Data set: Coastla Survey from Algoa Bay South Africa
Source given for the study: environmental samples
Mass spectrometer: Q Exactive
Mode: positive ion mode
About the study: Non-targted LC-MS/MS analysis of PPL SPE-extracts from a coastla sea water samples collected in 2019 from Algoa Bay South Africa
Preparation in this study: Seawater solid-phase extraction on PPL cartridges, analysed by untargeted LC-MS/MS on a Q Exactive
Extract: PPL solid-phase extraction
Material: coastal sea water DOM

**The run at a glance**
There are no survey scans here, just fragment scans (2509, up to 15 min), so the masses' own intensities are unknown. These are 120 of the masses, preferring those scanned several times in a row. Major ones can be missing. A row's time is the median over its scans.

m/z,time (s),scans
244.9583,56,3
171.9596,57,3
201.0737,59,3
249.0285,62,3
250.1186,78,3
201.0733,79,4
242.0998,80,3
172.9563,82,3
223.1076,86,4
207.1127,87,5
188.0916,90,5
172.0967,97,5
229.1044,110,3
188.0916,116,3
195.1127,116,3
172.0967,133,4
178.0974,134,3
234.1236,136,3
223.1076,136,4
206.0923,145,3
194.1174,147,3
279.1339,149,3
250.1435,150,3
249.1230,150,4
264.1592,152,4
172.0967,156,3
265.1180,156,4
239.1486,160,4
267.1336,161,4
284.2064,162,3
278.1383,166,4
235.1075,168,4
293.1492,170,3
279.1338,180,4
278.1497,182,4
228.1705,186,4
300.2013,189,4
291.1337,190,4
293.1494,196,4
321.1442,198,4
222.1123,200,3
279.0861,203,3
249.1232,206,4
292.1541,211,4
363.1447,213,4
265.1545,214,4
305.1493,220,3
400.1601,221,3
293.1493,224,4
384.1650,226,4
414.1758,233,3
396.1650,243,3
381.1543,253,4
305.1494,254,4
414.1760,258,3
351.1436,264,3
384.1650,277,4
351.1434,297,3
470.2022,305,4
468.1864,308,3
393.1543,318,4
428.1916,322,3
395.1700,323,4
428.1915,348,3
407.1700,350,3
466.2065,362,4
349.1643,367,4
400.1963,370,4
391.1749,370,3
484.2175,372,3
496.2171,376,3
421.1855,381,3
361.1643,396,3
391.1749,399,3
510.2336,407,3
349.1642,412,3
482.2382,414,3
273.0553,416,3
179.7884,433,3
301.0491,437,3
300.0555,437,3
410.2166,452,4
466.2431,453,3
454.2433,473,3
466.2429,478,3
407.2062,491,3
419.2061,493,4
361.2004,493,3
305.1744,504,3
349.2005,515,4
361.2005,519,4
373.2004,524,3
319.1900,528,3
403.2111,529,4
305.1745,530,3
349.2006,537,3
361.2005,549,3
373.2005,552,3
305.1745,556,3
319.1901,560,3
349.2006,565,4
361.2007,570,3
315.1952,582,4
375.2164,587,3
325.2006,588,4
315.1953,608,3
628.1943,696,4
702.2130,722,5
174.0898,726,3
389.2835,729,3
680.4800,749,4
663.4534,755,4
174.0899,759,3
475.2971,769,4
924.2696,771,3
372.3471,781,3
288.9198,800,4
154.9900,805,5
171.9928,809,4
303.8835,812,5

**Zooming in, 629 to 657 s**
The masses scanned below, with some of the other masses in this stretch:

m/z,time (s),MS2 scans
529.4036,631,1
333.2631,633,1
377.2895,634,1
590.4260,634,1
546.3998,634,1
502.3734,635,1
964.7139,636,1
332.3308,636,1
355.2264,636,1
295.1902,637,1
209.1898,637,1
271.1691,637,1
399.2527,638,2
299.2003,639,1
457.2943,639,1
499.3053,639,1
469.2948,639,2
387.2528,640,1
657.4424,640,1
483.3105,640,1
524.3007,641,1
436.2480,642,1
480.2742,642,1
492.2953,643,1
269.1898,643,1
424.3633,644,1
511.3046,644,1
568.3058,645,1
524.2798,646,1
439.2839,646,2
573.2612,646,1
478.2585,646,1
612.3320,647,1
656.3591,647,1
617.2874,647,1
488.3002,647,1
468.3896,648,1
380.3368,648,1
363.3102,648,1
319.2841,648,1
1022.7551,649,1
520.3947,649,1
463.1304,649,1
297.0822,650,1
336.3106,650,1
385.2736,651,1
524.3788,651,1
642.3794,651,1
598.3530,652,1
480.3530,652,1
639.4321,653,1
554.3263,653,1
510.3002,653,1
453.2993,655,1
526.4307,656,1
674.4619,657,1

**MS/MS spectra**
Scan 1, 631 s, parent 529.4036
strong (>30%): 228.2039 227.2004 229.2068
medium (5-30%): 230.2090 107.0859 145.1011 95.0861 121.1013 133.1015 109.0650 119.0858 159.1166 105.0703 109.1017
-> Fragments with one fitting formula: 119.0858 C9H11+, 109.1017 C8H13+, 109.0650 C7H9O+, 107.0859 C8H11+, 105.0703 C8H9+.

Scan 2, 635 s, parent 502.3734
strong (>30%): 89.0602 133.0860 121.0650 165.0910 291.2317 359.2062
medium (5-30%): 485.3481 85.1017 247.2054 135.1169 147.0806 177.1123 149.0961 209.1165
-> The ion is C27H52NO7+. Likely class: Benzene and substituted derivatives.

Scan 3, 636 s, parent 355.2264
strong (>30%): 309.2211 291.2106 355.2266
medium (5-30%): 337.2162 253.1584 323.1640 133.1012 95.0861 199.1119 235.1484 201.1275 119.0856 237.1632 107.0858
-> Peaks explained: 337.2162 C23H29O2+, 309.2211 C22H29O+, 291.2106 C22H27+. The ion is C23H31O3+.

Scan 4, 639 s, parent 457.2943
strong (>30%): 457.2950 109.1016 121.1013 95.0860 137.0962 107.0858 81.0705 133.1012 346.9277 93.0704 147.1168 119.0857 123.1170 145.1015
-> Tentative composition C28H41O5+.
Chance of each structure:
  8% CC(=O)OC1CC2C(C)(C)C(=O)C=CC2(C)C2CCC3(C)C(=CCC3C(CO)CC=O)C12C as [M+H]+
  4% Ambruticin, CCC1OC(C(C)=CC(C)C=CC2C(C)C2C=CC2OC(CC(=O)O)CC(O)C2O)CC=C1C as [M+H-H2O]+
  88% none of these

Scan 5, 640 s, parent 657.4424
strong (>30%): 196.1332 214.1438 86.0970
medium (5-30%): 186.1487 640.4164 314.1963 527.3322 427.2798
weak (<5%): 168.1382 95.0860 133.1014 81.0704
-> Likely Enniatin B, CC(C)C1OC(=O)C(C(C)C)N(C)C(=O)C(C(C)C)OC(=O)C(C(C)C)N(C)C(=O)C(C(C)C)OC(=O)C(C(C)C)N(C)C1=O (C33H57N3O9, [M+NH4]+).
Chance of each structure for C33H57N3O9 [M+NH4]+:
  88% Enniatin B, CC(C)C1OC(=O)C(C(C)C)N(C)C(=O)C(C(C)C)OC(=O)C(C(C)C)N(C)C(=O)C(C(C)C)OC(=O)C(C(C)C)N(C)C1=O
  12% none of these

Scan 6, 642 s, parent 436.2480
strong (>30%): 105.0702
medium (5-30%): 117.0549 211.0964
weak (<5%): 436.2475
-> Peaks explained: 117.0549 C5H9O3+, 105.0702 C8H9+. The ion is C27H34NO4+. Likely class: Benzene and substituted derivatives.

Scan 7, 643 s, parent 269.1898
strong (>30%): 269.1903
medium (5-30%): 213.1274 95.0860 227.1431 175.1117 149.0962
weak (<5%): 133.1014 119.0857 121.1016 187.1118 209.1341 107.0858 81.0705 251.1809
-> Peaks explained: 227.1431 C16H19O+, 213.1274 C15H17O+, 175.1117 C12H15O+, 95.0860 C7H11+. The ion is C19H25O+.

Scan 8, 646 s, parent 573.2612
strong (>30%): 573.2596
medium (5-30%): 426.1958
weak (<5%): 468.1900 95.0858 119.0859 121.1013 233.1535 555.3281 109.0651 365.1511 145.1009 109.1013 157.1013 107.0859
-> Formula candidates: C31H42O8P+, score 0.20. Fragments with one fitting formula: 119.0859 C9H11+, 109.1013 C8H13+, 109.0651 C7H9O+, 107.0859 C8H11+, 95.0858 C7H11+.

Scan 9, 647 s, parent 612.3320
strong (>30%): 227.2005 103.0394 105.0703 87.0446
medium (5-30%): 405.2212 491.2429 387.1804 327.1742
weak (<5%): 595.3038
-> Formula candidates: C38H46NO6+, score 0.66. Assuming C38H46NO6+: fragment formulas: 227.2005 C14H27O2+, 105.0703 C8H9+, 103.0394 C4H7O3+, 87.0446 C4H7O2+.

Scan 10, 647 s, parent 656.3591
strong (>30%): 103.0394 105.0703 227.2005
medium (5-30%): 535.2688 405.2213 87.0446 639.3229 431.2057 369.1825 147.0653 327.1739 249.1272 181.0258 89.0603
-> Fragments with one fitting formula: 147.0653 C6H11O4+, 105.0703 C8H9+, 103.0394 C4H7O3+, 87.0446 C4H7O2+.

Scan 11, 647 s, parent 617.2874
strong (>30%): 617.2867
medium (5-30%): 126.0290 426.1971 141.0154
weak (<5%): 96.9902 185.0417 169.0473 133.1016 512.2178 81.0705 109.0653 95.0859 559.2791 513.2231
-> Fragments with one fitting formula: 109.0653 C7H9O+, 95.0859 C7H11+.

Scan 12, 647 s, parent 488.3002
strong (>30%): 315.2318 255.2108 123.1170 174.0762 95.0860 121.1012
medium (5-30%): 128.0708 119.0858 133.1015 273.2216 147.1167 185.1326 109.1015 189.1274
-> Assigned product ions: 315.2318 C21H31O2+, 255.2108 C19H27+, 123.1170 C9H15+. The ion is C28H42NO6+.

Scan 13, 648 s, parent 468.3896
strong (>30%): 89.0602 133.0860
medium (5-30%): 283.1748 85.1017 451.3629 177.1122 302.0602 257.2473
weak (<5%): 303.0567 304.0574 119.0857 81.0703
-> Assigned product ions: 451.3629 C24H51O7+, 283.1748 C12H27O7+, 257.2473 C16H33O2+, 85.1017 C6H13+. Ion C24H54NO7+, likely [M+NH4]+ of C24H50O7; structure open. Likely class: Organooxygen compounds.
Chance of each structure for C24H50O7 [M+NH4]+:
  38% Hexaethylene glycol monododecyl ether, CCCCCCCCCCCCOCCOCCOCCOCCOCCOCCO
  5% CCCCCCCCCCC(C)OCCOCCOCCOCCOCCOCCO (in silico)
  57% none of these

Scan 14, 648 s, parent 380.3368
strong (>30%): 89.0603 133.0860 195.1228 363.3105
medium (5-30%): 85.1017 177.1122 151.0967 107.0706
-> Assigned ions: 363.3105 C20H43O5+, 195.1228 C8H19O5+, 151.0967 C6H15O4+, 85.1017 C6H13+. Likely 3,6,9,12-Tetraoxatetracosan-1-ol, CCCCCCCCCCCCOCCOCCOCCOCCO or a close isomer (C20H42O5, [M+NH4]+). Likely class: Organooxygen compounds.

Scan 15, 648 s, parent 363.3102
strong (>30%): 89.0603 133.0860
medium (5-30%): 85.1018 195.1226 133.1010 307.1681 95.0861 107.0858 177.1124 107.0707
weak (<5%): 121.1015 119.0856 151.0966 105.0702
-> Elutes with scan 14, and the two masses fit one molecule, C20H42O5, as [M+NH4]+ there and [M+H]+ here. Fragment formulas: 195.1226 C8H19O5+, 85.1018 C6H13+. [M+H]+ of C20H42O5; a weak lead is 3,6,9,12-Tetraoxatetracosan-1-ol, CCCCCCCCCCCCOCCOCCOCCOCCO or something close to it. Likely class: Organooxygen compounds.
Chance of each structure for C20H42O5 [M+H]+:
  29% 3,6,9,12-Tetraoxatetracosan-1-ol, CCCCCCCCCCCCOCCOCCOCCOCCO
  3% 2-[2-[2-[2-(3-methylundecoxy)ethoxy]ethoxy]ethoxy]ethanol, CCCCCCCCC(C)CCOCCOCCOCCOCCO
  68% none of these

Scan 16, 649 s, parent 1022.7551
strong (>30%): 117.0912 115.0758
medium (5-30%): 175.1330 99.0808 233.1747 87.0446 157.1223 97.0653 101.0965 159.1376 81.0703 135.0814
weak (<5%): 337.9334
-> [M+NH4]+ of C51H104O18; best candidate, uncertain: CC(O)COC(C)COC(C)COC(C)COC(C)COC(C)COC(C)COC(C)COC(C)COC(C)COC(C)COC(C)COC(C)COC(C)COC(C)COC(C)COC(C)CO.
Chance of each structure for C51H104O18 [M+NH4]+:
  61% CC(O)COC(C)COC(C)COC(C)COC(C)COC(C)COC(C)COC(C)COC(C)COC(C)COC(C)COC(C)COC(C)COC(C)COC(C)COC(C)COC(C)CO
  39% none of these

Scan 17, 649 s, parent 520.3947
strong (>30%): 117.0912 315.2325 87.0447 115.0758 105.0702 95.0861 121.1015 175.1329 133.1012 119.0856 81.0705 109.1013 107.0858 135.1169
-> Fragments with one fitting formula: 119.0856 C9H11+, 117.0912 C6H13O2+, 115.0758 C6H11O2+, 109.1013 C8H13+, 105.0702 C8H9+.

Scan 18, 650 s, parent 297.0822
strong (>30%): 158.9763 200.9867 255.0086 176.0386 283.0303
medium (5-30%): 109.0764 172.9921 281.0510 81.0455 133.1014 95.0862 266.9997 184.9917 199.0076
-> Fragments with one fitting formula: 109.0764 C6H9N2+.

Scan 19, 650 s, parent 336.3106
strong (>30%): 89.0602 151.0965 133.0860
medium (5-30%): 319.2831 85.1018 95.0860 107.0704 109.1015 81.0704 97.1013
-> Assigned product ions: 151.0965 C6H15O4+, 107.0704 C4H11O3+, 95.0860 C7H11+, 85.1018 C6H13+. Likely Triethylene Glycol Monododecyl Ether, CCCCCCCCCCCCOCCOCCOCCO or a close isomer (C18H38O4, [M+NH4]+). Likely class: Organooxygen compounds.

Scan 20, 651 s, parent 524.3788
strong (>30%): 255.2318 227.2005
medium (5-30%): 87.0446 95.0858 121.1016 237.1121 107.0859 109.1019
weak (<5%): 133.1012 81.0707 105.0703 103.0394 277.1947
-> Ion C26H54NO9+, likely [M+NH4]+ of C26H50O9; structure open.
Chance of each structure for C26H50O9 [M+NH4]+:
  18% CCCCCCCCCCCC(=O)OCCOCCOCCOCCOCCOCCC(=O)OC
  15% CCCCCCCCCCCC(=O)OCCOCCOCCOCCOCCOCCOC(C)=O
  67% none of these

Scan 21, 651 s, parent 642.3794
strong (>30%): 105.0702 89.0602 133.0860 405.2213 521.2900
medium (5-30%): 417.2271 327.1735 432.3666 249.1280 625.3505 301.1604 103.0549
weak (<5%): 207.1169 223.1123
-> Fragments with one fitting formula: 105.0702 C8H9+, 89.0602 C4H9O2+. Possible markers: 89.0602 (polyethylene glycol unit).

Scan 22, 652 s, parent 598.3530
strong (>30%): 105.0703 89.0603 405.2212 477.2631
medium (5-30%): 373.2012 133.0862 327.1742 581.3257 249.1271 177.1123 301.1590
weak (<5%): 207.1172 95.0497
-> Fragments with one fitting formula: 105.0703 C8H9+.

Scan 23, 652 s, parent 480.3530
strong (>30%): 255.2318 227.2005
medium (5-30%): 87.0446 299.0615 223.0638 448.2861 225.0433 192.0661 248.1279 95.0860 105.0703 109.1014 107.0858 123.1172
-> [M+NH4]+ of C24H46O8; a weak lead is CCCCCCCCCCCC(=O)OCCOCCOCCOCCOCCOC(C)=O or something close to it. This scan alone may not settle the call.
Chance of each structure for C24H46O8 [M+NH4]+:
  36% CCCCCCCCCCCC(=O)OCCOCCOCCOCCOCCOC(C)=O
  12% CCCCCCCCCCCC(=O)OCCOCCOCCOCCOCCC(=O)OC
  52% none of these

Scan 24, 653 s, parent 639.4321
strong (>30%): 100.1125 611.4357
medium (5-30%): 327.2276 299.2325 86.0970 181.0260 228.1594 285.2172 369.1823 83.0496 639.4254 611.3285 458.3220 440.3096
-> Ion C33H59N4O8+, likely [M+H]+ of C33H58N4O8; structure open. Likely class: Peptidomimetics.

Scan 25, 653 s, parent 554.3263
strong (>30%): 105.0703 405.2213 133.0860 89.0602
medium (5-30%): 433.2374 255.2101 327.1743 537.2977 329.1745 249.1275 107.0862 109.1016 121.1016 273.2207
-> Fragments with one fitting formula: 109.1016 C8H13+, 105.0703 C8H9+, 89.0602 C4H9O2+. Possible markers: 89.0602 (polyethylene glycol unit).

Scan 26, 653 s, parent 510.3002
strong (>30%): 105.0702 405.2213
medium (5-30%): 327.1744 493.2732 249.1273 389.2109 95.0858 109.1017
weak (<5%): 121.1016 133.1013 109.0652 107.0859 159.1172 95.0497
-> Formula candidates: C34H40NO3+, score 0.72; C26H44N3O5S+, score 0.12. Assuming C34H40NO3+: peaks explained: 405.2213 C30H29O+, 327.1744 C24H23O+, 105.0702 C8H9+.

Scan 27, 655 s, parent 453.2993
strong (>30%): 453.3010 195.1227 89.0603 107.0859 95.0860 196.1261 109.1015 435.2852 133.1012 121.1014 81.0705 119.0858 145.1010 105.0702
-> Tentative composition C29H41O4+.

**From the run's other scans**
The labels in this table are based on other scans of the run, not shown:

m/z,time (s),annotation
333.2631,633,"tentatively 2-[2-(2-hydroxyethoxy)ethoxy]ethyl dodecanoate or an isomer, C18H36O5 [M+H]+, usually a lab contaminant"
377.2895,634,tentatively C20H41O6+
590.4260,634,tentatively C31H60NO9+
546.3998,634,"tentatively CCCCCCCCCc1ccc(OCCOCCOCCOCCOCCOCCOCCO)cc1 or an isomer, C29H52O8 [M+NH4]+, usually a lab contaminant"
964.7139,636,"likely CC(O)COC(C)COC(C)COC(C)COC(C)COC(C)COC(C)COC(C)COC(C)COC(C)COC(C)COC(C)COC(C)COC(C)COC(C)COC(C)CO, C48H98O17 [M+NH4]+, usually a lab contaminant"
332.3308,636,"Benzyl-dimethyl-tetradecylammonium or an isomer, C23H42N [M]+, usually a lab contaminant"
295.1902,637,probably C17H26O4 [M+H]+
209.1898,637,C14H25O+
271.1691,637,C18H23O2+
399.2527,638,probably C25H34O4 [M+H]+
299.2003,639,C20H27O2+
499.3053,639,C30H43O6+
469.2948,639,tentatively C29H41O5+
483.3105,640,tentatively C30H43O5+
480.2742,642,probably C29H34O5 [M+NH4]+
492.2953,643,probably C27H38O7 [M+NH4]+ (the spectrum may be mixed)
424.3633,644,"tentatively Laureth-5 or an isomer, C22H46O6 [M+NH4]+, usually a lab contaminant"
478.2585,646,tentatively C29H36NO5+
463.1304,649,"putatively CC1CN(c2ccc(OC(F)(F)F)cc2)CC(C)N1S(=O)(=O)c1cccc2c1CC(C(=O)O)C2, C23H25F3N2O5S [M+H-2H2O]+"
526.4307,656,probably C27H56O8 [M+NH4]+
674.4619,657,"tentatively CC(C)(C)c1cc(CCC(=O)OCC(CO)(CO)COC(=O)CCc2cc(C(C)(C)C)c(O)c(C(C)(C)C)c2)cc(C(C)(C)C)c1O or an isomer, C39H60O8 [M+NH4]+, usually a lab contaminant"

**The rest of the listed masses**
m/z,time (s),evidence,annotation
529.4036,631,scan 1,unknown
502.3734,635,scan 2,C27H52NO7+
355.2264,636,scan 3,C23H31O3+
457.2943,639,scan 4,tentatively C28H41O5+
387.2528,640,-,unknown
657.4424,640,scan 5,"likely Enniatin B, C33H57N3O9 [M+NH4]+"
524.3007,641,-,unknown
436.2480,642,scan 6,C27H34NO4+
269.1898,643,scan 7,C19H25O+
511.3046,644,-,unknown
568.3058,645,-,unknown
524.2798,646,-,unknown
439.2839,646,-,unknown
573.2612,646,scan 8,unknown
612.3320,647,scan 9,unknown
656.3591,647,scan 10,unknown
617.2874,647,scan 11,unknown
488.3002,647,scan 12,C28H42NO6+
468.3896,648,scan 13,probably C24H50O7 [M+NH4]+
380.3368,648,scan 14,"likely 3,6,9,12-Tetraoxatetracosan-1-ol or an isomer, C20H42O5 [M+NH4]+, usually a lab contaminant"
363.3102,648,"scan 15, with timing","probably [M+H]+ of the molecule that gives 380.3368 (likely 3,6,9,12-Tetraoxatetracosan-1-ol or an isomer), usually a lab contaminant"
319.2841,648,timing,"probably [M+H]+ of the molecule that gives 336.3106 (likely Triethylene Glycol Monododecyl Ether or an isomer), usually a lab contaminant"
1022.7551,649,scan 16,"tentatively CC(O)COC(C)COC(C)COC(C)COC(C)COC(C)COC(C)COC(C)COC(C)COC(C)COC(C)COC(C)COC(C)COC(C)COC(C)COC(C)COC(C)CO, C51H104O18 [M+NH4]+, usually a lab contaminant"
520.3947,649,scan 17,unknown
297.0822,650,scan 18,unknown
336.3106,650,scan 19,"likely Triethylene Glycol Monododecyl Ether or an isomer, C18H38O4 [M+NH4]+, usually a lab contaminant"
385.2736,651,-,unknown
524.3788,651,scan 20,probably C26H50O9 [M+NH4]+
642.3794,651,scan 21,unknown
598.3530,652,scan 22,unknown
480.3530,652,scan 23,"tentatively CCCCCCCCCCCC(=O)OCCOCCOCCOCCOCCOC(C)=O or an isomer, C24H46O8 [M+NH4]+, usually a lab contaminant"
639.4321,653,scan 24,probably C33H58N4O8 [M+H]+
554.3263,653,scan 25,unknown
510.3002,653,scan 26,unknown
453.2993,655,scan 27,tentatively C29H41O4+

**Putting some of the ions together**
- At 648 s, 2 masses probably come from one molecule, likely 3,6,9,12-Tetraoxatetracosan-1-ol or an isomer (C20H42O5), usually a lab contaminant: 380.3368 [M+NH4]+ and 363.3102 [M+H]+.
- At 650 s, 2 masses probably come from one molecule, likely Triethylene Glycol Monododecyl Ether or an isomer (C18H38O4), usually a lab contaminant: 336.3106 [M+NH4]+ and 319.2841 [M+H]+.